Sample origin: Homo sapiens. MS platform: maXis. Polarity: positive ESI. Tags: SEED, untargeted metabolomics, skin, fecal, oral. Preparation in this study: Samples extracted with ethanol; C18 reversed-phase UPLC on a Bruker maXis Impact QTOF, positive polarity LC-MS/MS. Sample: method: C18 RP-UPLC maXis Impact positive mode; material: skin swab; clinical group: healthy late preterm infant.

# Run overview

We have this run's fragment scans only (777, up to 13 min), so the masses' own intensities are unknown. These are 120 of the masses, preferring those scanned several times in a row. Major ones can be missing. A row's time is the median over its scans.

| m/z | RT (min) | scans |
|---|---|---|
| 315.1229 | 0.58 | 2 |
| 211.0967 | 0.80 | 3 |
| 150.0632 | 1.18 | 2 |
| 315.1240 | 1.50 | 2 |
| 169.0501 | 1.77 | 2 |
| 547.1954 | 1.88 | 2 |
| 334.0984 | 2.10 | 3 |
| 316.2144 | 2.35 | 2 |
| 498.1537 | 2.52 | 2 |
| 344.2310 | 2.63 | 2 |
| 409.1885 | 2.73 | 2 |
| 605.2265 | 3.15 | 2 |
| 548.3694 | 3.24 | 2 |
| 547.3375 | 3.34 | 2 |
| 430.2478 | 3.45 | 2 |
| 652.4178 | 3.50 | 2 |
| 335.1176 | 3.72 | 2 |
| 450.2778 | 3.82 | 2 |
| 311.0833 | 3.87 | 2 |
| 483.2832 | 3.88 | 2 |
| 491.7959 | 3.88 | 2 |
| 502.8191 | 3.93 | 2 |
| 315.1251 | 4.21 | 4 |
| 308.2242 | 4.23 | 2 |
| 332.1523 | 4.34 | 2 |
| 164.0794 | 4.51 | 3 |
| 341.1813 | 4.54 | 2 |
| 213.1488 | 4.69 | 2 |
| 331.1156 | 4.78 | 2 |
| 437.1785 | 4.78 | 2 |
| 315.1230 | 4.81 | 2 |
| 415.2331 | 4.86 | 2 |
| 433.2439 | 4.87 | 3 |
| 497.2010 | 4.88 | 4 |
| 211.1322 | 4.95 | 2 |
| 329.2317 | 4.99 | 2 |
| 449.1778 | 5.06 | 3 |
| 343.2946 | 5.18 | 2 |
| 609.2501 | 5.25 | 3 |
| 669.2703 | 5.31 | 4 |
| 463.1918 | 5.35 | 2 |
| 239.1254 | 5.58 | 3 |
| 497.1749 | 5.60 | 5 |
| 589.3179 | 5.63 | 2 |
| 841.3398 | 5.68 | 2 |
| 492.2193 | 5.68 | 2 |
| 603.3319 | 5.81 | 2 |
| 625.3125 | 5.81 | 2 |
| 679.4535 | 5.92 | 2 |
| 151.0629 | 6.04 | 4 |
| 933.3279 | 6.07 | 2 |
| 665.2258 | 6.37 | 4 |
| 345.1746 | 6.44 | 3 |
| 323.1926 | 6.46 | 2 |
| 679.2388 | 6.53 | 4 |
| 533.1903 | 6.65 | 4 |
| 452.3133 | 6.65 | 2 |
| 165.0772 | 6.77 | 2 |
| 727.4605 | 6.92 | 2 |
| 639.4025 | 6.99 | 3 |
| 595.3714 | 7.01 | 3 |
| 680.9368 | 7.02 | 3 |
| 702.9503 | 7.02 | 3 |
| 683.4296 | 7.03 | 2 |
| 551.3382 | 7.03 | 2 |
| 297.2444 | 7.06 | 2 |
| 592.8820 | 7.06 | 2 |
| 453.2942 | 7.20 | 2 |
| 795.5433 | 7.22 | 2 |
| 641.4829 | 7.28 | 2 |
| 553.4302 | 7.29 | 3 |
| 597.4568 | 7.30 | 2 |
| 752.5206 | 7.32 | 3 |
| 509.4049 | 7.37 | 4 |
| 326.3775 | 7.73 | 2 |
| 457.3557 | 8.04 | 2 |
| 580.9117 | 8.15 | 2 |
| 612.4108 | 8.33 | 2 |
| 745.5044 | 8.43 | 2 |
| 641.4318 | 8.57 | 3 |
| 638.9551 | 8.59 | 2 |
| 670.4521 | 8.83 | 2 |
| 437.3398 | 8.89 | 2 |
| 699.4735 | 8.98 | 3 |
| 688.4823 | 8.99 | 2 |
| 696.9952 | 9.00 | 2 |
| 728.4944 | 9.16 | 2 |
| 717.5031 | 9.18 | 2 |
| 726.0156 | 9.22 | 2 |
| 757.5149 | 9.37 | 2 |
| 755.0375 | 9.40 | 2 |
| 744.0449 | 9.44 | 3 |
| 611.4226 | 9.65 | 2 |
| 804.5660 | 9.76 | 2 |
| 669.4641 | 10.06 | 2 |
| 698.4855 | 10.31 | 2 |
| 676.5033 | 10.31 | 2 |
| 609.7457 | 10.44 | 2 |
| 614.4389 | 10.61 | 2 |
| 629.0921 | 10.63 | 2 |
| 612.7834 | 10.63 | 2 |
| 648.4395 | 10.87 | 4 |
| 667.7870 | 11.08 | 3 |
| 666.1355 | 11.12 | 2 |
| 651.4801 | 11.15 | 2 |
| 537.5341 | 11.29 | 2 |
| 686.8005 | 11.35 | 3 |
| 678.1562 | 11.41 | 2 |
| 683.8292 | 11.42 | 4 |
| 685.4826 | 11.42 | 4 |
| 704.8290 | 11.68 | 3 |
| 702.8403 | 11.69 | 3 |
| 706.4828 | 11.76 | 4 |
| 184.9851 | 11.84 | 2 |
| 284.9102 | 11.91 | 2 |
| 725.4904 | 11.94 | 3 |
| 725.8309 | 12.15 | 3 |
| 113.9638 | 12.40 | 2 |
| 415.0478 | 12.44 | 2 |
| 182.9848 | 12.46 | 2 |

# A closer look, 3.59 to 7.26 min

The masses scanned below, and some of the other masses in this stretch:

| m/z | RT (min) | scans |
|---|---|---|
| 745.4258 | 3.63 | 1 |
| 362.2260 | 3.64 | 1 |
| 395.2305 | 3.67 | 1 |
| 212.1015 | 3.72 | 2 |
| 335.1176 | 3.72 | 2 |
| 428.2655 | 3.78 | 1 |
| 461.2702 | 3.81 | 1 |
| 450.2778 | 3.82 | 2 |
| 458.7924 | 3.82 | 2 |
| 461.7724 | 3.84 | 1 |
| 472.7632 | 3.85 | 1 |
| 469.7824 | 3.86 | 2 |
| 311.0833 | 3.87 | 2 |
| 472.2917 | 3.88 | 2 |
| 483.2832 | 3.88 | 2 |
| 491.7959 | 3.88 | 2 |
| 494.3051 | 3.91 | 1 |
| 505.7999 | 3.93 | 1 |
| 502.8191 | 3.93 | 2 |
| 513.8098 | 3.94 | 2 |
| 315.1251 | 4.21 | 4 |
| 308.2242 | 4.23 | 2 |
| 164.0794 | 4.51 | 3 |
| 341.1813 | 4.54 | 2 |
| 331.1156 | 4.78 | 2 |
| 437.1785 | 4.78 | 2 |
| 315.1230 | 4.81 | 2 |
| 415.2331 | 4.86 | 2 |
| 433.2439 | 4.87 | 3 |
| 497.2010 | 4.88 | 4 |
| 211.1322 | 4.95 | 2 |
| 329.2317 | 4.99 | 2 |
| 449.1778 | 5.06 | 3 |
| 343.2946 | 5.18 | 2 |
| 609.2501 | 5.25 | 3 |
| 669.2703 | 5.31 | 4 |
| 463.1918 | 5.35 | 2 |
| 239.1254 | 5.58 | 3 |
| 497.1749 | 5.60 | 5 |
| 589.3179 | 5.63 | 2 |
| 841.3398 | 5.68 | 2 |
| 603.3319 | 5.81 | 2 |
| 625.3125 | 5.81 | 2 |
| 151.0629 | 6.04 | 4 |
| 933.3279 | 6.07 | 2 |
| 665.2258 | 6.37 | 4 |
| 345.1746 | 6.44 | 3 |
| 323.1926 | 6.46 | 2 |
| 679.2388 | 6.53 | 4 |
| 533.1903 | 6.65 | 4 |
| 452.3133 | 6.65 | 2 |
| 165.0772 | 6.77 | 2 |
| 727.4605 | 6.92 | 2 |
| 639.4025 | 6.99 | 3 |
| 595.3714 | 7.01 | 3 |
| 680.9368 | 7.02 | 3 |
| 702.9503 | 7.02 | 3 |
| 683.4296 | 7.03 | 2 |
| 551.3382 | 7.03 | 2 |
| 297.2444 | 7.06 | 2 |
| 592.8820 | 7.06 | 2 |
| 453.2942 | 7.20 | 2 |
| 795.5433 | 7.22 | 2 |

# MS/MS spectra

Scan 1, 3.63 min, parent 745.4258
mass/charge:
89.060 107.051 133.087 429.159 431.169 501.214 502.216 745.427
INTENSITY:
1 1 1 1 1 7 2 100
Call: Tentatively HO-PEG16-OH, OCCOCCOCCOCCOCCOCCOCCOCCOCCOCCOCCOCCOCCOCCOCCOCCO (C32H66O17, [M+Na]+). Class: Organooxygen compounds. This ion alone may not settle the call.
Assigned peaks: 89.060 C4H9O2+; 107.051 C7H7O+; 133.087 C6H13O3+; 429.159 C14H30NaO13+; 501.214 C18H38NaO14+; 745.427 C32H66NaO17+ (precursor)

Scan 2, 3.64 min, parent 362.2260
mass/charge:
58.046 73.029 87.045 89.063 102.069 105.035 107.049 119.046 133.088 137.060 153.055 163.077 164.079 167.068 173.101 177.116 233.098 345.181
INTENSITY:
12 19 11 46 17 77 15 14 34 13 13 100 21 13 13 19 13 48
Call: Low-mass fragments fit 87.045 C4H7O2+, 73.029 C3H5O2+. No confident formula. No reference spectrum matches.

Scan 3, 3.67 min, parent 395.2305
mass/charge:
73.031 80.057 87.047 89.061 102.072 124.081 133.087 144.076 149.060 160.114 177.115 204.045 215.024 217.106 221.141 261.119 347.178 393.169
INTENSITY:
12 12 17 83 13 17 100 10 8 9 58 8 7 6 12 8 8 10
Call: Reads as magnesium adduct ion (MgC18H33N3O5+).

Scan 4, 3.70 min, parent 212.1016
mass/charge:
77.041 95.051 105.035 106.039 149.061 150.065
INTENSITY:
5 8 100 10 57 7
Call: Tentatively 2-(2-Hydroxyethoxy)ethyl benzoate, O=C(OCCOCCO)c1ccccc1 (C11H14O4, [M+H]+). The selected precursor is its M+1 isotope peak.

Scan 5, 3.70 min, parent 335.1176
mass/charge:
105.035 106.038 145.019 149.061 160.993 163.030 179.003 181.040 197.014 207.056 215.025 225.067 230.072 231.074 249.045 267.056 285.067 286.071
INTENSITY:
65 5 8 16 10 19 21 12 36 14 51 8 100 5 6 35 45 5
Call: Likely metal adduct ion.

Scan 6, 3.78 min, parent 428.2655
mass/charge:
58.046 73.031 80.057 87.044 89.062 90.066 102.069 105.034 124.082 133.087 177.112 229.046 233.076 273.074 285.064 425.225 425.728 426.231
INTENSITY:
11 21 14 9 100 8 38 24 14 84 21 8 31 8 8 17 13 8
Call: Best ion formula, uncertain: C22H38NO7+. The call may need more than this one scan.
Assigned peaks: 87.044 C4H7O2+; 89.062 C4H9O2+; 105.034 C7H5O+; 133.087 C6H13O3+; 177.112 C8H17O4+

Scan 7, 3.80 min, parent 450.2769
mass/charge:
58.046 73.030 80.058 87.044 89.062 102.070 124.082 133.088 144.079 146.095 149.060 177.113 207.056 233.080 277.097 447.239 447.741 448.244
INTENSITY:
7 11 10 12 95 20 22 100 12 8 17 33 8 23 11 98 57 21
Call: Low-mass fragments fit 87.044 C4H7O2+, 73.030 C3H5O2+. No confident formula. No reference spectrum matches.

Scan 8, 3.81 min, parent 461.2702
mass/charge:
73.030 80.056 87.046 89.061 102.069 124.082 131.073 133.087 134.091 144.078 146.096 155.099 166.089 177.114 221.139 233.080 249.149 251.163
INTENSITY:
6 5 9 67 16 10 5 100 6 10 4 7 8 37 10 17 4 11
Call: Low-mass fragments fit 89.061 C4H9O2+, 87.046 C4H7O2+, 73.030 C3H5O2+. Possible markers: 89.061 (polyethylene glycol unit). No confident formula. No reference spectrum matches.

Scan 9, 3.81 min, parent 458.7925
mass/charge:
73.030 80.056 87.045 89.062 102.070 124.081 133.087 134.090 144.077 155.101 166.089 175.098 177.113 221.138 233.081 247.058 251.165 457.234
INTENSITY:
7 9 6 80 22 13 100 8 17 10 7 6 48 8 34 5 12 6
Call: Low-mass fragments fit 89.062 C4H9O2+, 87.045 C4H7O2+, 73.030 C3H5O2+. Possible markers: 89.062 (polyethylene glycol unit). No confident formula. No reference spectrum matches.

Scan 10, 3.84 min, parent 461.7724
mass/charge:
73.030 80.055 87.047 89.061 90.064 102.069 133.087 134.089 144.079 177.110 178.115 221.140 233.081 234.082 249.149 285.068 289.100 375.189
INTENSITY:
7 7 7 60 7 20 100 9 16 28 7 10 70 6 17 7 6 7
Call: Low-mass fragments fit 89.061 C4H9O2+, 73.030 C3H5O2+. Possible markers: 89.061 (polyethylene glycol unit). No confident formula. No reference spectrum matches.

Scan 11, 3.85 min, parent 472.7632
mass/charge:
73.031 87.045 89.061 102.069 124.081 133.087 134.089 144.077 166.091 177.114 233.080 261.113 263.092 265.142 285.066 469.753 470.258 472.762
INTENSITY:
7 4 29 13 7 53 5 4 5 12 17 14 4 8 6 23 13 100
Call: Low-mass fragments fit 89.061 C4H9O2+, 87.045 C4H7O2+. Possible markers: 89.061 (polyethylene glycol unit). No confident formula. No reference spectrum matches.

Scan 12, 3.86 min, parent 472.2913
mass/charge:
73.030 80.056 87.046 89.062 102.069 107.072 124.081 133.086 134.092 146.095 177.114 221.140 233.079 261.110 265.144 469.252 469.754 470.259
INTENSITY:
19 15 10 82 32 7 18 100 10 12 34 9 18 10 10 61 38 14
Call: Best ion formula, uncertain: C24H42NO8+. A better scan would help confirm this.
Assigned peaks: 73.030 C3H5O2+; 89.062 C4H9O2+; 133.086 C6H13O3+; 177.114 C8H17O4+; 221.140 C10H21O5+; 233.079 C13H13O4+; 265.144 C15H21O4+

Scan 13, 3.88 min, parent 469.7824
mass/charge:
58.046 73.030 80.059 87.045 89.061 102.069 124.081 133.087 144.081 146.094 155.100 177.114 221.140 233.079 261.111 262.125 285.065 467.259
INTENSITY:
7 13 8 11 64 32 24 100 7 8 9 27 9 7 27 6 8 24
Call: Low-mass fragments fit 89.061 C4H9O2+, 87.045 C4H7O2+, 73.030 C3H5O2+. Possible markers: 89.061 (polyethylene glycol unit). No confident formula. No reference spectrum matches.

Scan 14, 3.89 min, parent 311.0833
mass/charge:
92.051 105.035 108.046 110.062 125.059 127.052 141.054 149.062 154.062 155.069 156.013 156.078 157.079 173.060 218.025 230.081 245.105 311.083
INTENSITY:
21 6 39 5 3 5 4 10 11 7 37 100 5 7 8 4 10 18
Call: Likely Sulfadimethoxine, COc1cc(NS(=O)(=O)c2ccc(N)cc2)nc(OC)n1 (C12H14N4O4S, [M+H]+). Class: Benzene and substituted derivatives.
Structure candidates for C12H14N4O4S [M+H]+, most likely first: Sulfadimethoxine, COc1cc(NS(=O)(=O)c2ccc(N)cc2)nc(OC)n1, p=0.78; sulphamoprine, COc1cc(OC)nc(NS(=O)(=O)c2ccc(N)cc2)n1, p=0.09; Sulfadoxine, COc1ncnc(NS(=O)(=O)c2ccc(N)cc2)c1OC, p=0.05; other, p=0.08
Assigned peaks: 105.035 C7H5O+; 108.046 C6H6NO+; 110.062 C6H8NO+; 127.052 C5H7N2O2+; 154.062 C6H8N3O2+ (piece *Nc1cc(OC)nc(OC)n1); 156.013 C6H6NO2S+ (piece *S(=O)(=O)c1ccc(N)cc1); 156.078 C6H10N3O2+ (piece *Nc1cc(OC)nc(OC)n1); 245.105 C12H13N4O2+ (H2O2S lost); 311.083 C12H15N4O4S+ (precursor)

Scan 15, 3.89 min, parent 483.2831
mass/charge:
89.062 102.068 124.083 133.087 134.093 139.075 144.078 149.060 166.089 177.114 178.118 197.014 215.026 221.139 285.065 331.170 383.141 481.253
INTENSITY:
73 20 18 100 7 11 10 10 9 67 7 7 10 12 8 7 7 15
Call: Low-mass fragments fit 89.062 C4H9O2+. Possible markers: 89.062 (polyethylene glycol unit). No confident formula. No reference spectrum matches.

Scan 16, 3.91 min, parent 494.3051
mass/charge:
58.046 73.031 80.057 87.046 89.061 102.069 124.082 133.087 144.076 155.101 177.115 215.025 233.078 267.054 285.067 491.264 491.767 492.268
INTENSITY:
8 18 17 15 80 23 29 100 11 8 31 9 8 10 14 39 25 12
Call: Low-mass fragments fit 89.061 C4H9O2+, 87.046 C4H7O2+. Possible markers: 89.061 (polyethylene glycol unit). No confident formula. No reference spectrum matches.

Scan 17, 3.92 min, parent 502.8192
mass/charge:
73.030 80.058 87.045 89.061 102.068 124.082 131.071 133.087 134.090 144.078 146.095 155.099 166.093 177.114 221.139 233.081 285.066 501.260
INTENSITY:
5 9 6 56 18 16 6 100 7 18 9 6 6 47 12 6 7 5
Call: Low-mass fragments fit 89.061 C4H9O2+, 87.045 C4H7O2+, 73.030 C3H5O2+. Possible markers: 89.061 (polyethylene glycol unit). No confident formula. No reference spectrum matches.

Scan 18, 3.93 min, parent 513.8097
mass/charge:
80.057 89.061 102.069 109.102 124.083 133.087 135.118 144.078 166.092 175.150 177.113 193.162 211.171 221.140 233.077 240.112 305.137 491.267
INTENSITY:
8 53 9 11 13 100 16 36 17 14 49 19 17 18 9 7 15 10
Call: Low-mass fragments fit 135.118 C10H15+, 89.061 C4H9O2+. Possible markers: 89.061 (polyethylene glycol unit). No confident formula. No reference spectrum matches.

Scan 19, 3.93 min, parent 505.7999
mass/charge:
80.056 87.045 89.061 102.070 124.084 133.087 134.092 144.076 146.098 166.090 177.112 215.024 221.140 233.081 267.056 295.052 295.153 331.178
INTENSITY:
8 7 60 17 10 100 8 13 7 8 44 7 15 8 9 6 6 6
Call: Low-mass fragments fit 89.061 C4H9O2+, 87.045 C4H7O2+. Possible markers: 89.061 (polyethylene glycol unit). No confident formula. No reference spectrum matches.

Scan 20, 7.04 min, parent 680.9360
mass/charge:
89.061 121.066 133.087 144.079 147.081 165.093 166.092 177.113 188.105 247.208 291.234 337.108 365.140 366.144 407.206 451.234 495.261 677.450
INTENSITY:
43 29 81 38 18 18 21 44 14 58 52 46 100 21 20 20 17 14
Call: Low-mass fragments fit 89.061 C4H9O2+. Possible markers: 89.061 (polyethylene glycol unit). No confident formula. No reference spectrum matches.

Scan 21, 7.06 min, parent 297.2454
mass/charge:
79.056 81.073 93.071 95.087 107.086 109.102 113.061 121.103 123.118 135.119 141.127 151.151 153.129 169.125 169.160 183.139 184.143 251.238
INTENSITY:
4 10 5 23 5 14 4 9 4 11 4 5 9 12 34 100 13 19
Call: Likely formula C18H32O3 ([M+H]+, ion C18H33O3+).
Assigned peaks: 93.071 C7H9+; 95.087 C7H11+; 107.086 C8H11+; 109.102 C8H13+; 121.103 C9H13+; 135.119 C10H15+; 153.129 C10H17O+; 169.125 C10H17O2+; 169.160 C11H21O+; 183.139 C11H19O2+; 251.238 C17H31O+ (CH2O2 lost)

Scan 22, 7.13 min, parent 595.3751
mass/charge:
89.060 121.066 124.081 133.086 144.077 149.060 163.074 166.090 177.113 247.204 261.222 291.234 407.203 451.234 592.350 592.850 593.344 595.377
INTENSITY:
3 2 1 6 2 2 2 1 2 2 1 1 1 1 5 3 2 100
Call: Best ion formula, uncertain: C31H56NaO9+. This ion alone may not settle the call.
Assigned peaks: 121.066 C8H9O+; 149.060 C9H9O2+; 291.234 C19H31O2+; 407.203 C20H32NaO7+; 451.234 C22H36NaO8+; 595.377 C31H56NaO9+ (precursor)

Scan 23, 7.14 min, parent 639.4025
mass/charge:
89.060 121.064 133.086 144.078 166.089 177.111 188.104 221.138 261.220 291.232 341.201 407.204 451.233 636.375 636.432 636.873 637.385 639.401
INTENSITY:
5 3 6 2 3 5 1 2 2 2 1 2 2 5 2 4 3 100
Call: Likely Nonoxynol-9, CCCCCCCCCc1ccc(OCCOCCOCCOCCOCCOCCOCCOCCOCCO)cc1 (C33H60O10, [M+Na]+).
Structure candidates for C33H60O10 [M+Na]+, most likely first: Nonoxynol-9, CCCCCCCCCc1ccc(OCCOCCOCCOCCOCCOCCOCCOCCOCCO)cc1, p=0.75; other, p=0.25
Assigned peaks: 89.060 C4H9O2+ (piece *CCOCCO); 133.086 C6H13O3+ (piece *CCOCCOCCO); 177.111 C8H17O4+ (piece *CCOCCOCCOCCO); 221.138 C10H21O5+ (piece *CCOCCOCCOCCOCCO); 407.204 C20H32NaO7+; 451.233 C22H36NaO8+

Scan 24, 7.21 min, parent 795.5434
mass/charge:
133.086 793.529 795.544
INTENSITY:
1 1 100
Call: Best ion formula, uncertain: C39H80NaO14+. This ion alone may not settle the call.

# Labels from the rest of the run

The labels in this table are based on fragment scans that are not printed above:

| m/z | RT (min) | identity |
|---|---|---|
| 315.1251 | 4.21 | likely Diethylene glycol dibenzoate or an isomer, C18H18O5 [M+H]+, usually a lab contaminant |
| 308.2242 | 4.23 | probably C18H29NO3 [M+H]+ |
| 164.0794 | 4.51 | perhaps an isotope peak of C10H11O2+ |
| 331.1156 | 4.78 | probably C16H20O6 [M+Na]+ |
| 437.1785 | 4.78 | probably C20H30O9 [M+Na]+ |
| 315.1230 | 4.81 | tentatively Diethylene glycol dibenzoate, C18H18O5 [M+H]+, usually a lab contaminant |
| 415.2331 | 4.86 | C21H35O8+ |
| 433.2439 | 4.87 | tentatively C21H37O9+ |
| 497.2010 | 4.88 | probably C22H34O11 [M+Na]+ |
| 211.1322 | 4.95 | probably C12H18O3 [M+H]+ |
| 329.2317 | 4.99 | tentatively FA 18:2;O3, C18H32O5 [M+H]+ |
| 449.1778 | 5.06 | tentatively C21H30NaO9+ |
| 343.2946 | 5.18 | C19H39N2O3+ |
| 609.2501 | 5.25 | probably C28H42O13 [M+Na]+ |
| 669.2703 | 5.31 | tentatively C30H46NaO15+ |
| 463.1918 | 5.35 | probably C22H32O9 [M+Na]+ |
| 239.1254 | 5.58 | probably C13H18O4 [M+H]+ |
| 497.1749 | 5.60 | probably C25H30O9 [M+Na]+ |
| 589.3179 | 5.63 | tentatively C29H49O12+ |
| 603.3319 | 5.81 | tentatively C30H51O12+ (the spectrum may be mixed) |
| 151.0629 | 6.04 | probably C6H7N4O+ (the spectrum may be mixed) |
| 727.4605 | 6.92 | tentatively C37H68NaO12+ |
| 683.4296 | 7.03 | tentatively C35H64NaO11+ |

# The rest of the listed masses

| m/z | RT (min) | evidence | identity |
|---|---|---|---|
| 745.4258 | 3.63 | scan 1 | tentatively HO-PEG16-OH, C32H66O17 [M+Na]+, usually a lab contaminant |
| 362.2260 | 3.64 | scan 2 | unlabelled |
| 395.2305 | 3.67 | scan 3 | probably a magnesium adduct ion |
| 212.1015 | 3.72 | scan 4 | perhaps an isotope peak of C11H15O4+ |
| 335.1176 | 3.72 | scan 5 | probably a metal adduct ion |
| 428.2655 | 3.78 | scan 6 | tentatively C22H38NO7+, in a PEG-type series, so probably a contaminant |
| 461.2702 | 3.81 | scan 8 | unlabelled |
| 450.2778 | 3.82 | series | probably a PEG-type polymer or detergent, in a series 44.026 Da apart in neutral mass |
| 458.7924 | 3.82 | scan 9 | unlabelled |
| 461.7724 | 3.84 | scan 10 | unlabelled |
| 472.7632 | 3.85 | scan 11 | unlabelled |
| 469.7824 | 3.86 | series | probably a PEG-type polymer or detergent, in a series 44.026 Da apart in neutral mass |
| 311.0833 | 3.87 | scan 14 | likely Sulfadimethoxine, C12H14N4O4S [M+H]+, often an added standard |
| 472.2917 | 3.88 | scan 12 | tentatively C24H42NO8+, in a PEG-type series, so probably a contaminant |
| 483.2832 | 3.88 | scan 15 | unlabelled |
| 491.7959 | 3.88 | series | probably a PEG-type polymer or detergent, in a series 44.026 Da apart in neutral mass |
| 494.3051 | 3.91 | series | probably a PEG-type polymer or detergent, in a series 44.026 Da apart in neutral mass |
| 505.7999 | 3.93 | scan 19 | unlabelled |
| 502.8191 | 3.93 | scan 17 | unlabelled |
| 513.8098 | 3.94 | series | probably a PEG-type polymer or detergent, in a series 44.026 Da apart in neutral mass |
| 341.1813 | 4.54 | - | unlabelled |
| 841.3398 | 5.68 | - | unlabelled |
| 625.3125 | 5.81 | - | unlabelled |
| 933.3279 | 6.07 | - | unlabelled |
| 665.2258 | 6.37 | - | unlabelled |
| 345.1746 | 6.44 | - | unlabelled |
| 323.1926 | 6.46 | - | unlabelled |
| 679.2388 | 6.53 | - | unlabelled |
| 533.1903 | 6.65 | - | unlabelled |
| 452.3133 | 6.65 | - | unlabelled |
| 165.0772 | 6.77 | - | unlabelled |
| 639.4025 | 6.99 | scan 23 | likely Nonoxynol-9, C33H60O10 [M+Na]+, usually a lab contaminant |
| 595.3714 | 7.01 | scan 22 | tentatively C31H56NaO9+ |
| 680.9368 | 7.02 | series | probably a PEG-type polymer or detergent, in a series 44.026 Da apart in neutral mass |
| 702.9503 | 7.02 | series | probably a PEG-type polymer or detergent, in a series 44.026 Da apart in neutral mass |
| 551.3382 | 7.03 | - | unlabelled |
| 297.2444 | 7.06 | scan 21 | probably C18H32O3 [M+H]+ |
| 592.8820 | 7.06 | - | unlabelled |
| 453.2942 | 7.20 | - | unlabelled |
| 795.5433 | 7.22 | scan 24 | tentatively C39H80NaO14+ |